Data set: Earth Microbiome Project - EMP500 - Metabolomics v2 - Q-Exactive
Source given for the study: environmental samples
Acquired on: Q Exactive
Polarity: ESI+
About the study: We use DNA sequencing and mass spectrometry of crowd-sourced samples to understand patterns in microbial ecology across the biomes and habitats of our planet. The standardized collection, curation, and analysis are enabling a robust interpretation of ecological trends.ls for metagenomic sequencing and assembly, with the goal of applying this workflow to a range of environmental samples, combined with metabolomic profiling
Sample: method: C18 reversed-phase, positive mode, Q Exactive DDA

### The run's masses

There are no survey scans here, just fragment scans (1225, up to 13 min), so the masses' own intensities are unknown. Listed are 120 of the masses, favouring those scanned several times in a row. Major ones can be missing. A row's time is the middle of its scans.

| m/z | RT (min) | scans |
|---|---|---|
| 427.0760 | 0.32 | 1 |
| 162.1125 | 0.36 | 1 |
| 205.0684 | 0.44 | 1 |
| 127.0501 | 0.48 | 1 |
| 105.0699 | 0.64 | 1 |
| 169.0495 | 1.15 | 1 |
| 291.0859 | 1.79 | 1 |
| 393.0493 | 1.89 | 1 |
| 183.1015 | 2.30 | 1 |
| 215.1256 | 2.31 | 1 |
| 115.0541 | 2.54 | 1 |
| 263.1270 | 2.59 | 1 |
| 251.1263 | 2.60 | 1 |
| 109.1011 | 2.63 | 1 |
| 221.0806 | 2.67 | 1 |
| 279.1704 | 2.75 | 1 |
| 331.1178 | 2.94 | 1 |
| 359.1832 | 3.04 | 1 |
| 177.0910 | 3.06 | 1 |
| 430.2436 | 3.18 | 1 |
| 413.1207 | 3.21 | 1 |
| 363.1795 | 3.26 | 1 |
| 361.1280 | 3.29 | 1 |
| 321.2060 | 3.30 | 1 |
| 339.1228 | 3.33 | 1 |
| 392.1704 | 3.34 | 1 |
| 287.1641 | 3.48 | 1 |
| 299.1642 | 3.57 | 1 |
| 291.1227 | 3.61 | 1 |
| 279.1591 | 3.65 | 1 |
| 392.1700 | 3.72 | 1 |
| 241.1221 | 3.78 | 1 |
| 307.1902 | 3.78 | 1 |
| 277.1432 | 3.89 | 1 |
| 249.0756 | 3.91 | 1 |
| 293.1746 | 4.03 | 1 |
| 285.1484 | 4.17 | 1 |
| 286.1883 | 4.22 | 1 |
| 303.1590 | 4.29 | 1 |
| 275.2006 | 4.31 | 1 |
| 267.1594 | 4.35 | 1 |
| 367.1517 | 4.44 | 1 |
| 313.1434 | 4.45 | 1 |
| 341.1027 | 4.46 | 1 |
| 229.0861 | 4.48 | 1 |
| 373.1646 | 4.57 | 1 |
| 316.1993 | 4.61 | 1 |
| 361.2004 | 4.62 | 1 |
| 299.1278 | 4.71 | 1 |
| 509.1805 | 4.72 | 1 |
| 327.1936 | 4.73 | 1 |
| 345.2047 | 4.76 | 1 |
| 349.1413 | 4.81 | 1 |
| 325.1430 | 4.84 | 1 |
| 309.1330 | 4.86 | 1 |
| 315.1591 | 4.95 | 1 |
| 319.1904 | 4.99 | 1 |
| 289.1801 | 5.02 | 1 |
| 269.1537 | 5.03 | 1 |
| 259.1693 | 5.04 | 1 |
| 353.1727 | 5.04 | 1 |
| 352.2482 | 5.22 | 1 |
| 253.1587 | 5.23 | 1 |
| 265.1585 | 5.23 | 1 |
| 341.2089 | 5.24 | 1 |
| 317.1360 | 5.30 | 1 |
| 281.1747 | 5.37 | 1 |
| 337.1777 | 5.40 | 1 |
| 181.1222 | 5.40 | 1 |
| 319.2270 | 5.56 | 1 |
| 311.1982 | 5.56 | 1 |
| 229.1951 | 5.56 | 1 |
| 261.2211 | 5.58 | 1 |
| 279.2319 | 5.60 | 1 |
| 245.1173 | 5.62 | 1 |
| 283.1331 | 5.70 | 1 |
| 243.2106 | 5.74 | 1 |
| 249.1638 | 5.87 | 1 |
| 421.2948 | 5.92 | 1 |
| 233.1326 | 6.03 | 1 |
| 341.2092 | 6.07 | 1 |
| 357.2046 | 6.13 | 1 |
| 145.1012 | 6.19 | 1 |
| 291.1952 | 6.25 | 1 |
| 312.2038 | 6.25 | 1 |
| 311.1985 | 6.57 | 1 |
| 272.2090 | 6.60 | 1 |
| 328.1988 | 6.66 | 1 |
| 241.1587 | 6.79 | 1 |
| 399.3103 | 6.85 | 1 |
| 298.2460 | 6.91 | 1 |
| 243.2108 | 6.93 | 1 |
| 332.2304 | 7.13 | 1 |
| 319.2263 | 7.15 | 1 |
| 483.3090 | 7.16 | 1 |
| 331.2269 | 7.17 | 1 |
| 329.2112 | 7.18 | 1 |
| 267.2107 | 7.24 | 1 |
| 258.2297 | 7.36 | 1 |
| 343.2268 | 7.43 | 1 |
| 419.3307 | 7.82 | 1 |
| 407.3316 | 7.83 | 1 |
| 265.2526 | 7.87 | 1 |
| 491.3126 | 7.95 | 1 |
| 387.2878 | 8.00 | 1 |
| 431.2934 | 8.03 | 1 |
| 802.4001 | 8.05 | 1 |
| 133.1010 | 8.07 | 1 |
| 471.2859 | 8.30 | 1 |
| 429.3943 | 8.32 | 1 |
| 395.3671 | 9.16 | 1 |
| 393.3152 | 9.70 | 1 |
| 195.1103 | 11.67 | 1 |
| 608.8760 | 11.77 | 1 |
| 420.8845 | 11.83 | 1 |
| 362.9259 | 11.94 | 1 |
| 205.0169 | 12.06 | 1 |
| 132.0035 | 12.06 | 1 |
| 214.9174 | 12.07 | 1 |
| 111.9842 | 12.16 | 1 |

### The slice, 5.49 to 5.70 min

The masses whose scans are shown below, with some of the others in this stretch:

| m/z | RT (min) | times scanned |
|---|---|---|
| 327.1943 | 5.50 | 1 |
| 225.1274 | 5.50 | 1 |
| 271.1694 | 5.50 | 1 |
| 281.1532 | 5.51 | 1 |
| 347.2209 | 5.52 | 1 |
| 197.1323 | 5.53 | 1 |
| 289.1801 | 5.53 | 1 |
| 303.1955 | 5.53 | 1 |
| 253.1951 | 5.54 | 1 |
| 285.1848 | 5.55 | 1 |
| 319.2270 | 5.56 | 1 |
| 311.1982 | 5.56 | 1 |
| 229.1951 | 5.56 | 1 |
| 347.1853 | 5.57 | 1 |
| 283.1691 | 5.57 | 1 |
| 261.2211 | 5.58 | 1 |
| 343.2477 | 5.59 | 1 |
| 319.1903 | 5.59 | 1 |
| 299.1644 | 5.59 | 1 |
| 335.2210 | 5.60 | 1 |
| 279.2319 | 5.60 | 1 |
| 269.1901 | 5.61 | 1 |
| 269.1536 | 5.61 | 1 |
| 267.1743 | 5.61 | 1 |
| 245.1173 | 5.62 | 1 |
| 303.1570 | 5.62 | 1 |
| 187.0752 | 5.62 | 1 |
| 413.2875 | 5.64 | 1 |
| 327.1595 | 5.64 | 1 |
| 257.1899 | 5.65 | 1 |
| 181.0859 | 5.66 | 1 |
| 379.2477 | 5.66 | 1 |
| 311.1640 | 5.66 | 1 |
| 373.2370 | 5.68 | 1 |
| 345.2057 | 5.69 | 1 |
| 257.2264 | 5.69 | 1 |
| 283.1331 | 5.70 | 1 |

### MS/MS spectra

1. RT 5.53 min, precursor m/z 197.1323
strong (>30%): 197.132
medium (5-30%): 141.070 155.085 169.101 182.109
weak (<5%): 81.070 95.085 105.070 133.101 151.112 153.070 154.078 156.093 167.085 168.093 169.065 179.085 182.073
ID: The ion is C15H17+.
Peaks:
  197.132: C15H17+ (precursor)
  182.109: C14H14+•
  169.101: C13H13+ loss of C2H4
  167.085: C13H11+ loss of C2H6
  155.085: C12H11+ loss of C3H6
  154.078: C12H10+•
  153.070: C12H9+ loss of C3H8
  141.070: C11H9+ loss of C4H8
  105.070: C8H9+ loss of C7H8
  95.085: C7H11+
  81.070: C6H9+

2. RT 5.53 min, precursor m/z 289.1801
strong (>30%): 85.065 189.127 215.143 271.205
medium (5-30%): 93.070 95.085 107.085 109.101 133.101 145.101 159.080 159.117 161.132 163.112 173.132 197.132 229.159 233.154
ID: The ion is C18H25O3+.
Peaks:
  233.154: C15H21O2+ loss of C3H4O
  229.159: C16H21O+ loss of C2H4O2
  215.143: C15H19O+ loss of C3H6O2
  197.132: C15H17+ loss of C3H8O3
  189.127: C13H17O+
  173.132: C13H17+
  163.112: C11H15O+
  161.132: C12H17+
  159.080: C11H11O+
  109.101: C8H13+
  107.085: C8H11+
  95.085: C7H11+
  93.070: C7H9+
  85.065: C5H9O+

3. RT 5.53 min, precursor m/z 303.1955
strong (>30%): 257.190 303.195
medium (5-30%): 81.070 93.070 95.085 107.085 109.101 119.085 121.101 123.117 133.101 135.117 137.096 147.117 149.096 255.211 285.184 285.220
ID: Likely formula C19H26O3 ([M+H]+, ion C19H27O3+).
Candidates for C19H26O3 [M+H]+, with the chance of each:
  CC1(C(=O)O)CCCC2(C)C3=CCC4CC3(CCC12)CC4=O, p=0.13
  CC12CCCC3(COC1=O)C1CCC4CC1(CCC23)CC4=O, p=0.10
  CC12CCCC3(OC1=O)C2CCC12CC(=O)C(CCC13C)C2, p=0.05
  none of these, p=0.72
Peaks:
  303.195: C19H27O3+ (precursor)
  285.184: C19H25O2+ loss of H2O
  257.190: C18H25O+ loss of CH2O2
  149.096: C10H13O+
  137.096: C9H13O+
  135.117: C10H15+
  123.117: C9H15+
  119.085: C9H11+
  109.101: C8H13+
  107.085: C8H11+
  95.085: C7H11+
  93.070: C7H9+
  81.070: C6H9+

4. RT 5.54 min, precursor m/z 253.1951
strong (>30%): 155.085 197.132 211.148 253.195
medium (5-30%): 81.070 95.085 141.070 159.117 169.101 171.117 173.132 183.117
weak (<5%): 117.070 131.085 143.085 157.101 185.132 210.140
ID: The ion is C19H25+.
Peaks:
  253.195: C19H25+ (precursor)
  211.148: C16H19+ loss of C3H6
  197.132: C15H17+ loss of C4H8
  183.117: C14H15+ loss of C5H10
  173.132: C13H17+ loss of C6H8
  171.117: C13H15+ loss of C6H10
  169.101: C13H13+ loss of C6H12
  155.085: C12H11+ loss of C7H14
  141.070: C11H9+
  95.085: C7H11+
  81.070: C6H9+

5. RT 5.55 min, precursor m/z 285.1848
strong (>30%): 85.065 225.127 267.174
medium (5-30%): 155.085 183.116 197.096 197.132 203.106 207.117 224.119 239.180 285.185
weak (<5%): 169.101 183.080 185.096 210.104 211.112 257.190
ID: The ion is C19H25O2+.
Peaks:
  285.185: C19H25O2+ (precursor)
  267.174: C19H23O+ loss of H2O
  239.180: C18H23+ loss of CH2O2
  225.127: C16H17O+ loss of C3H8O
  207.117: C16H15+
  203.106: C13H15O2+ loss of C6H10
  197.132: C15H17+ loss of C4H8O2
  197.096: C14H13O+ loss of C5H12O
  183.116: C14H15+
  155.085: C12H11+
  85.065: C5H9O+

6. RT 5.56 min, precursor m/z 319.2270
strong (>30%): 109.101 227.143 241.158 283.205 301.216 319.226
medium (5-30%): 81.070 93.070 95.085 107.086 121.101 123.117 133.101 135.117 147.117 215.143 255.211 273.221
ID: The ion is C20H31O3+.
Peaks:
  319.226: C20H31O3+ (precursor)
  301.216: C20H29O2+ loss of H2O
  283.205: C20H27O+ loss of 2 H2O
  273.221: C19H29O+ loss of CH2O2
  255.211: C19H27+ loss of CH2O2 + H2O
  241.158: C17H21O+
  215.143: C15H19O+
  135.117: C10H15+
  123.117: C9H15+
  109.101: C8H13+
  107.086: C8H11+
  95.085: C7H11+
  93.070: C7H9+
  81.070: C6H9+

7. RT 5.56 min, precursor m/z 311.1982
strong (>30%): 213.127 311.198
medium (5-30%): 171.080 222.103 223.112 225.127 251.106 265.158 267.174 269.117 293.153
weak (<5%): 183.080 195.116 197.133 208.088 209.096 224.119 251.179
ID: The ion is C19H28NaO2+. Another ion of the same compound would help confirm this.

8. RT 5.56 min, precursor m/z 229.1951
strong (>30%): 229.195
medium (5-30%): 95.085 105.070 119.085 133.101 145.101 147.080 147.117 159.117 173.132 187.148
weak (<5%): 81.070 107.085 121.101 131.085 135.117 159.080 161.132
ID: The ion is C17H25+.
Peaks:
  229.195: C17H25+ (precursor)
  187.148: C14H19+ loss of C3H6
  173.132: C13H17+ loss of C4H8
  161.132: C12H17+ loss of C5H8
  135.117: C10H15+ loss of C7H10
  119.085: C9H11+
  107.085: C8H11+
  105.070: C8H9+
  95.085: C7H11+
  81.070: C6H9+

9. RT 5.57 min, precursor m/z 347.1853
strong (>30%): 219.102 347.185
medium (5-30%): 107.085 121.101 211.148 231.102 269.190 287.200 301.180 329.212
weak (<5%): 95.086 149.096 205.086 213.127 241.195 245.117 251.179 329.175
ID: The ion is C20H27O5+.
Peaks:
  347.185: C20H27O5+ (precursor)
  329.175: C20H25O4+ loss of H2O
  301.180: C19H25O3+ loss of CH2O2
  269.190: C19H25O+ loss of CH2O4
  251.179: C19H23+ loss of CH4O5
  245.117: C15H17O3+
  241.195: C18H25+
  231.102: C14H15O3+
  219.102: C13H15O3+
  213.127: C15H17O+
  211.148: C16H19+
  205.086: C12H13O3+
  149.096: C10H13O+
  107.085: C8H11+
  95.086: C7H11+

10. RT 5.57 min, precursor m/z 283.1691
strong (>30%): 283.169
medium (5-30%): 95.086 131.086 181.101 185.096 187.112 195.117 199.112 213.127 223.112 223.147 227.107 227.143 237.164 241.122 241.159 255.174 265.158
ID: The ion is C19H23O2+.
Peaks:
  283.169: C19H23O2+ (precursor)
  265.158: C19H21O+ loss of H2O
  255.174: C18H23O+ loss of CO
  241.159: C17H21O+ loss of C2H2O
  241.122: C16H17O2+ loss of C3H6
  237.164: C18H21+ loss of CH2O2
  227.143: C16H19O+ loss of C3H4O
  227.107: C15H15O2+ loss of C4H8
  223.147: C17H19+ loss of C2H4O2
  223.112: C16H15O+ loss of C3H8O
  213.127: C15H17O+ loss of C4H6O
  199.112: C14H15O+ loss of C5H8O
  195.117: C15H15+ loss of C4H8O2
  187.112: C13H15O+ loss of C6H8O
  185.096: C13H13O+ loss of C6H10O
  181.101: C14H13+
  95.086: C7H11+

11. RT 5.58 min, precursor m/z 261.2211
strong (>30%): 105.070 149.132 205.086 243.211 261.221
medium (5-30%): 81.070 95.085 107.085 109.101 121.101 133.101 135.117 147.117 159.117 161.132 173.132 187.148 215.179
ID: The ion is C18H29O+.
Peaks:
  261.221: C18H29O+ (precursor)
  243.211: C18H27+ loss of H2O
  215.179: C16H23+ loss of C2H6O
  187.148: C14H19+ loss of C4H10O
  173.132: C13H17+ loss of C5H12O
  161.132: C12H17+
  149.132: C11H17+
  135.117: C10H15+
  109.101: C8H13+
  107.085: C8H11+
  105.070: C8H9+
  95.085: C7H11+
  81.070: C6H9+

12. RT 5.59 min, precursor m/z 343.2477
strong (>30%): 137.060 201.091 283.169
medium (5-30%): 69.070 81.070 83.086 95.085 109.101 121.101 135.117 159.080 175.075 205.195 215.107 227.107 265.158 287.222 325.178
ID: Tentative composition C19H35O5+.
Peaks:
  287.222: C16H31O4+ loss of C3H4O
  205.195: C15H25+
  175.075: C11H11O2+
  159.080: C11H11O+
  137.060: C8H9O2+
  135.117: C10H15+
  109.101: C8H13+
  95.085: C7H11+
  83.086: C6H11+
  81.070: C6H9+
  69.070: C5H9+

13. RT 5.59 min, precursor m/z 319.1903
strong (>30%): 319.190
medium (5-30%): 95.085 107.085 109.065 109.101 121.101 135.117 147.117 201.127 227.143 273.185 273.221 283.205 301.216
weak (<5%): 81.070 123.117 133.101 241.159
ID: The ion is C19H27O4+.
Peaks:
  319.190: C19H27O4+ (precursor)
  273.185: C18H25O2+ loss of CH2O2
  241.159: C17H21O+ loss of C2H6O3
  227.143: C16H19O+ loss of C3H8O3
  201.127: C14H17O+
  135.117: C10H15+
  123.117: C9H15+
  109.101: C8H13+
  109.065: C7H9O+
  107.085: C8H11+
  95.085: C7H11+
  81.070: C6H9+

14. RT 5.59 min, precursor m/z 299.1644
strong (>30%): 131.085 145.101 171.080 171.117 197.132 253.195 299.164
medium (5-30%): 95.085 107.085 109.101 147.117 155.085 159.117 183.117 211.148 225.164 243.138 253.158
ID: The ion is C19H23O3+.
Peaks:
  299.164: C19H23O3+ (precursor)
  253.158: C18H21O+ loss of CH2O2
  243.138: C16H19O2+ loss of C3H4O
  225.164: C17H21+ loss of C2H2O3
  211.148: C16H19+ loss of C3H4O3
  197.132: C15H17+
  183.117: C14H15+
  171.117: C13H15+
  171.080: C12H11O+
  155.085: C12H11+
  109.101: C8H13+
  107.085: C8H11+
  95.085: C7H11+

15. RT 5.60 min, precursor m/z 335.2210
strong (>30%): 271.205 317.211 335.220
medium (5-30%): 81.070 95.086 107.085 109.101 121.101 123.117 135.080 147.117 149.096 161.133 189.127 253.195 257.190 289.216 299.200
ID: Likely formula C20H30O4 ([M+H]+, ion C20H31O4+).
Candidates for C20H30O4 [M+H]+, with the chance of each:
  C=CC1(C)CC(O)C2(CCC3C(C)(C(=O)O)CCCC3(C)C2=O)C1, p=0.09
  8alpha-8-Hydroxy-12-oxo-13-abieten-18-oic acid, CC(C)C1=CC2(O)CCC3C(C)(C(=O)O)CCCC3(C)C2CC1=O, p=0.07
  none of these, p=0.84
Peaks:
  335.220: C20H31O4+ (precursor)
  317.211: C20H29O3+ loss of H2O
  299.200: C20H27O2+ loss of 2 H2O
  289.216: C19H29O2+ loss of CH2O2
  271.205: C19H27O+ loss of CH2O2 + H2O
  257.190: C18H25O+ loss of C2H6O3
  253.195: C19H25+
  189.127: C13H17O+
  161.133: C12H17+
  149.096: C10H13O+
  135.080: C9H11O+
  123.117: C9H15+
  109.101: C8H13+
  107.085: C8H11+
  95.086: C7H11+
  81.070: C6H9+

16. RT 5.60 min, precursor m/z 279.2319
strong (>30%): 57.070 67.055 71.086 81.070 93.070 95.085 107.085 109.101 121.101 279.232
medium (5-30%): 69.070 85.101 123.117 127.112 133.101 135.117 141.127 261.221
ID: The ion is C18H31O2+.
Peaks:
  279.232: C18H31O2+ (precursor)
  261.221: C18H29O+ loss of H2O
  141.127: C9H17O+
  135.117: C10H15+
  127.112: C8H15O+
  123.117: C9H15+
  109.101: C8H13+
  107.085: C8H11+
  95.085: C7H11+
  93.070: C7H9+
  85.101: C6H13+
  81.070: C6H9+
  71.086: C5H11+
  69.070: C5H9+
  67.055: C5H7+
  57.070: C4H9+

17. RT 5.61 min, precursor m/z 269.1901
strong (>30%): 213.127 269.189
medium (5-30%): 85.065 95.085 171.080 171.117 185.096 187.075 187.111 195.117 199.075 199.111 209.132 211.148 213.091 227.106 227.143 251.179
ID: Tentative composition C19H25O+.
Peaks:
  269.189: C19H25O+ (precursor)
  251.179: C19H23+ loss of H2O
  227.143: C16H19O+ loss of C3H6
  213.127: C15H17O+ loss of C4H8
  211.148: C16H19+ loss of C3H6O
  209.132: C16H17+ loss of C3H8O
  199.111: C14H15O+ loss of C5H10
  195.117: C15H15+ loss of C4H10O
  187.111: C13H15O+ loss of C6H10
  185.096: C13H13O+ loss of C6H12
  171.117: C13H15+ loss of C6H10O
  171.080: C12H11O+ loss of C7H14
  95.085: C7H11+
  85.065: C5H9O+

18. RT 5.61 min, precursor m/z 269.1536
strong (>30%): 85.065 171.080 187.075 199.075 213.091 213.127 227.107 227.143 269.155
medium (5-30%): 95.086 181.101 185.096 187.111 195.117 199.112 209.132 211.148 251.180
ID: The ion is C18H21O2+.
Peaks:
  269.155: C18H21O2+ (precursor)
  227.143: C16H19O+ loss of C2H2O
  227.107: C15H15O2+ loss of C3H6
  213.127: C15H17O+ loss of C3H4O
  213.091: C14H13O2+ loss of C4H8
  211.148: C16H19+ loss of C2H2O2
  209.132: C16H17+ loss of C2H4O2
  199.112: C14H15O+ loss of C4H6O
  199.075: C13H11O2+ loss of C5H10
  195.117: C15H15+ loss of C3H6O2
  187.111: C13H15O+ loss of C5H6O
  187.075: C12H11O2+ loss of C6H10
  185.096: C13H13O+ loss of C5H8O
  181.101: C14H13+ loss of C4H8O2
  171.080: C12H11O+ loss of C6H10O
  95.086: C7H11+
  85.065: C5H9O+

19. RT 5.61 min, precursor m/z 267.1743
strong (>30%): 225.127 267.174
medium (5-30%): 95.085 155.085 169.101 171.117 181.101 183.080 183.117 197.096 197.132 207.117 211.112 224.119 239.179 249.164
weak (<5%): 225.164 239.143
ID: The ion is C19H23O+.
Peaks:
  267.174: C19H23O+ (precursor)
  249.164: C19H21+ loss of H2O
  239.179: C18H23+ loss of CO
  239.143: C17H19O+ loss of C2H4
  225.164: C17H21+ loss of C2H2O
  225.127: C16H17O+ loss of C3H6
  224.119: C16H16O+•
  211.112: C15H15O+ loss of C4H8
  207.117: C16H15+ loss of C3H8O
  197.132: C15H17+ loss of C4H6O
  197.096: C14H13O+ loss of C5H10
  183.117: C14H15+ loss of C5H8O
  183.080: C13H11O+ loss of C6H12
  181.101: C14H13+ loss of C5H10O
  171.117: C13H15+ loss of C6H8O
  169.101: C13H13+ loss of C6H10O
  155.085: C12H11+
  95.085: C7H11+

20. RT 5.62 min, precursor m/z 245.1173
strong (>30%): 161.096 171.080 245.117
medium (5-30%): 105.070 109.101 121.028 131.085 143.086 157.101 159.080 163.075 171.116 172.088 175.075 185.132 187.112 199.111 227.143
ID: The ion is C15H17O3+.
Peaks:
  245.117: C15H17O3+ (precursor)
  199.111: C14H15O+ loss of CH2O2
  187.112: C13H15O+ loss of C2H2O2
  175.075: C11H11O2+ loss of C4H6O
  171.116: C13H15+ loss of C2H2O3
  171.080: C12H11O+ loss of C3H6O2
  163.075: C10H11O2+ loss of C5H6O
  161.096: C11H13O+ loss of C4H4O2
  159.080: C11H11O+ loss of C4H6O2
  157.101: C12H13+ loss of C3H4O3
  143.086: C11H11+
  121.028: C7H5O2+
  109.101: C8H13+
  105.070: C8H9+

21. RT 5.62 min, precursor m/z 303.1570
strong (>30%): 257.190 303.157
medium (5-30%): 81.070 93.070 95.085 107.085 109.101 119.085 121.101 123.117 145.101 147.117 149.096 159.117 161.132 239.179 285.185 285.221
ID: Tentative composition C16H24NaO4+.
Peaks:
  303.157: C16H24NaO4+ (precursor)
  161.132: C12H17+
  149.096: C10H13O+
  123.117: C9H15+
  119.085: C9H11+
  109.101: C8H13+
  107.085: C8H11+
  95.085: C7H11+
  93.070: C7H9+
  81.070: C6H9+

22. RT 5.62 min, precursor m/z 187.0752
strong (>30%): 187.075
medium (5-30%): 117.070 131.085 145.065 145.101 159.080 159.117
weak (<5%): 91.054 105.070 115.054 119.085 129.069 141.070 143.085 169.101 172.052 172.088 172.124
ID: The ion is C12H11O2+.
Peaks:
  187.075: C12H11O2+ (precursor)
  172.052: C11H8O2+•
  159.080: C11H11O+ loss of CO
  145.065: C10H9O+ loss of C2H2O
  143.085: C11H11+ loss of CO2
  141.070: C11H9+ loss of CH2O2
  129.069: C10H9+ loss of C2H2O2
  117.070: C9H9+ loss of C3H2O2
  115.054: C9H7+ loss of C3H4O2
  105.070: C8H9+ loss of C4H2O2
  91.054: C7H7+ loss of C5H4O2

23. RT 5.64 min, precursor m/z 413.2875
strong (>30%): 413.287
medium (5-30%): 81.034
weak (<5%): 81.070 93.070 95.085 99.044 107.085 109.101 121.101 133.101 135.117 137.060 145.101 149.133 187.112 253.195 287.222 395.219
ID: Low-mass fragments fit 149.133 C11H17+, 135.117 C10H15+, 109.101 C8H13+, 107.085 C8H11+, 99.044 C5H7O2+, 95.085 C7H11+, 93.070 C7H9+, 81.070 C6H9+, 81.034 C5H5O+.

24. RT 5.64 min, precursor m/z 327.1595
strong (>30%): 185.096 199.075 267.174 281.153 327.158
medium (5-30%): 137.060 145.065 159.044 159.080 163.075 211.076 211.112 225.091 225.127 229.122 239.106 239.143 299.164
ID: The ion is C20H23O4+.
Peaks:
  327.158: C20H23O4+ (precursor)
  299.164: C19H23O3+ loss of CO
  281.153: C19H21O2+ loss of CH2O2
  239.143: C17H19O+ loss of C3H4O3
  239.106: C16H15O2+ loss of C4H8O2
  229.122: C15H17O2+ loss of C5H6O2
  225.127: C16H17O+
  225.091: C15H13O2+
  211.112: C15H15O+
  211.076: C14H11O2+
  199.075: C13H11O2+
  185.096: C13H13O+
  163.075: C10H11O2+
  159.080: C11H11O+
  159.044: C10H7O2+
  145.065: C10H9O+
  137.060: C8H9O2+

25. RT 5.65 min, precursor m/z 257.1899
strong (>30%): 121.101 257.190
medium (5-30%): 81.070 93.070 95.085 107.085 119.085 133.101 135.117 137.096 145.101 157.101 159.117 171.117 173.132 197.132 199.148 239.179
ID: The ion is C18H25O+.
Peaks:
  257.190: C18H25O+ (precursor)
  239.179: C18H23+ loss of H2O
  199.148: C15H19+ loss of C3H6O
  197.132: C15H17+ loss of C3H8O
  173.132: C13H17+ loss of C5H8O
  171.117: C13H15+ loss of C5H10O
  157.101: C12H13+
  137.096: C9H13O+
  135.117: C10H15+
  119.085: C9H11+
  107.085: C8H11+
  95.085: C7H11+
  93.070: C7H9+
  81.070: C6H9+

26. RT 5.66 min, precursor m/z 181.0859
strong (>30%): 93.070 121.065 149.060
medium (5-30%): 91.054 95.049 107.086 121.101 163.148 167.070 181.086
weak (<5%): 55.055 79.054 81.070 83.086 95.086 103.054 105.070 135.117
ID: Level 3: related to the [M+H-H2O]+ ion of Sinapyl alcohol, COc1cc(C=CCO)cc(OC)c1O, with -C (-12.0000 Da). That gives C10H13O3+. The scaffold is a hypothesis.
Peaks:
  181.086: C10H13O3+ (precursor)
  149.060: C9H9O2+ loss of CH4O
  121.065: C8H9O+ loss of C2H4O2
  107.086: C8H11+ loss of C2H2O3
  105.070: C8H9+ loss of C2H4O3
  103.054: C8H7+ loss of C2H6O3
  95.086: C7H11+ loss of C3H2O3
  95.049: C6H7O+ loss of C4H6O2
  93.070: C7H9+ loss of C3H4O3
  91.054: C7H7+ loss of C3H6O3
  81.070: C6H9+
  79.054: C6H7+

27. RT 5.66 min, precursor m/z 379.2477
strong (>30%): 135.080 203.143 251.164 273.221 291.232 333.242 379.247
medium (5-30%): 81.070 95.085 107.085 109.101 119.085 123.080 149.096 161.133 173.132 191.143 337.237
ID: Likely formula C22H34O5 ([M+H]+, ion C22H35O5+).
Candidates for C22H34O5 [M+H]+, with the chance of each:
  CC(=O)OCC1=CC(=O)CC2C1(C)CCC(C)C2(C)CCC(C)CC(=O)O, p=0.15
  CC(=O)OCCC(C)CCC1=C(C)C(=O)CC2C(C)(C(=O)O)CCCC12C (in silico), p=0.11
  CC(=O)OC1CC(C)(C)C2CC(=O)C(C)=C(CCC(C)CC(=O)O)C2(C)C1, p=0.06
  CC(=O)OC1C(=O)C(C)=C(CCC(C)CC(=O)O)C2(C)CCCC(C)(C)C12, p=0.04
  none of these, p=0.64
Peaks:
  379.247: C22H35O5+ (precursor)
  337.237: C20H33O4+ loss of C2H2O
  333.242: C21H33O3+ loss of CH2O2
  291.232: C19H31O2+ loss of C3H4O3
  273.221: C19H29O+
  251.164: C15H23O3+
  203.143: C14H19O+
  191.143: C13H19O+
  173.132: C13H17+
  161.133: C12H17+
  149.096: C10H13O+
  135.080: C9H11O+
  123.080: C8H11O+
  119.085: C9H11+
  109.101: C8H13+
  107.085: C8H11+
  95.085: C7H11+
  81.070: C6H9+

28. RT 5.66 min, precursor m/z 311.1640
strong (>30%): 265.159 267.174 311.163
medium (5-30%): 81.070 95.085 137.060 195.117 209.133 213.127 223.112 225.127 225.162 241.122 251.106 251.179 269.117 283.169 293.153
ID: The ion is C20H23O3+.
Peaks:
  311.163: C20H23O3+ (precursor)
  293.153: C20H21O2+ loss of H2O
  283.169: C19H23O2+ loss of CO
  269.117: C17H17O3+ loss of C3H6
  267.174: C19H23O+ loss of CO2
  265.159: C19H21O+ loss of CH2O2
  251.106: C17H15O2+ loss of C3H8O
  241.122: C16H17O2+ loss of C4H6O
  225.127: C16H17O+ loss of C4H6O2
  223.112: C16H15O+ loss of C4H8O2
  213.127: C15H17O+ loss of C5H6O2
  209.133: C16H17+
  195.117: C15H15+
  137.060: C8H9O2+
  95.085: C7H11+
  81.070: C6H9+

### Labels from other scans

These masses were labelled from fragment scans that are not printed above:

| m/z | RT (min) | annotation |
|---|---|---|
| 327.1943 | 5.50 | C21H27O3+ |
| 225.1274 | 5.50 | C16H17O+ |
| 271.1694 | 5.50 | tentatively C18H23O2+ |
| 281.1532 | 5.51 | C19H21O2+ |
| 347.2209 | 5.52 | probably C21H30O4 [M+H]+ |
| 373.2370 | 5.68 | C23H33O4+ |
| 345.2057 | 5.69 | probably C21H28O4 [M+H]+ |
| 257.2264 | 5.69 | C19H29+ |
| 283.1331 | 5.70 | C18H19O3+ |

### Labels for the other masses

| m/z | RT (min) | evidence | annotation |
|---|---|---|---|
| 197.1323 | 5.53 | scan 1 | C15H17+ |
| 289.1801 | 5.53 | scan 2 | C18H25O3+ |
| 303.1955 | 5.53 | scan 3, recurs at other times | probably C19H26O3 [M+H]+ (perhaps background, or a peak's tail) |
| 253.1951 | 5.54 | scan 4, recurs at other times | C19H25+ (perhaps background, or a peak's tail) |
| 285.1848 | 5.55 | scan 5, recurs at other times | C19H25O2+ (perhaps background, or a peak's tail) |
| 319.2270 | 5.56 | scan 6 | C20H31O3+ |
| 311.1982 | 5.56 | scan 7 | probably C19H28NaO2+ |
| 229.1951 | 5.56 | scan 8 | C17H25+ |
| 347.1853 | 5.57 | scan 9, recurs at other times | C20H27O5+ (perhaps background, or a peak's tail) |
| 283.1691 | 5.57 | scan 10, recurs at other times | C19H23O2+ (perhaps background, or a peak's tail) |
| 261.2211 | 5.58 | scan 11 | C18H29O+ |
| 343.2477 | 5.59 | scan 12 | tentatively C19H35O5+ |
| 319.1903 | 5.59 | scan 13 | C19H27O4+ |
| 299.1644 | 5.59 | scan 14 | C19H23O3+ |
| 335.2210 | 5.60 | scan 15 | probably C20H30O4 [M+H]+ |
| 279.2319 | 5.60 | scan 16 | C18H31O2+ |
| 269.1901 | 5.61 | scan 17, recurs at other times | tentatively C19H25O+ (perhaps background, or a peak's tail) |
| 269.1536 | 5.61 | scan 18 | C18H21O2+ |
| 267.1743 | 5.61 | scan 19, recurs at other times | C19H23O+ (perhaps background, or a peak's tail) |
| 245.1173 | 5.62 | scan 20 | C15H17O3+ |
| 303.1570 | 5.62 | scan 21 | tentatively C16H24NaO4+ |
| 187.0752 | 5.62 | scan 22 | C12H11O2+ |
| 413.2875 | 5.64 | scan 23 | not assigned |
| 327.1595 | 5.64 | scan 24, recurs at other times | C20H23O4+ (perhaps background, or a peak's tail) |
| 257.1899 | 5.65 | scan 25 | C18H25O+ |
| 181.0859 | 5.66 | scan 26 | C10H13O3+ |
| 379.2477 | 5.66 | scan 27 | probably C22H34O5 [M+H]+ |
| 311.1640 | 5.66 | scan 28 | C20H23O3+ |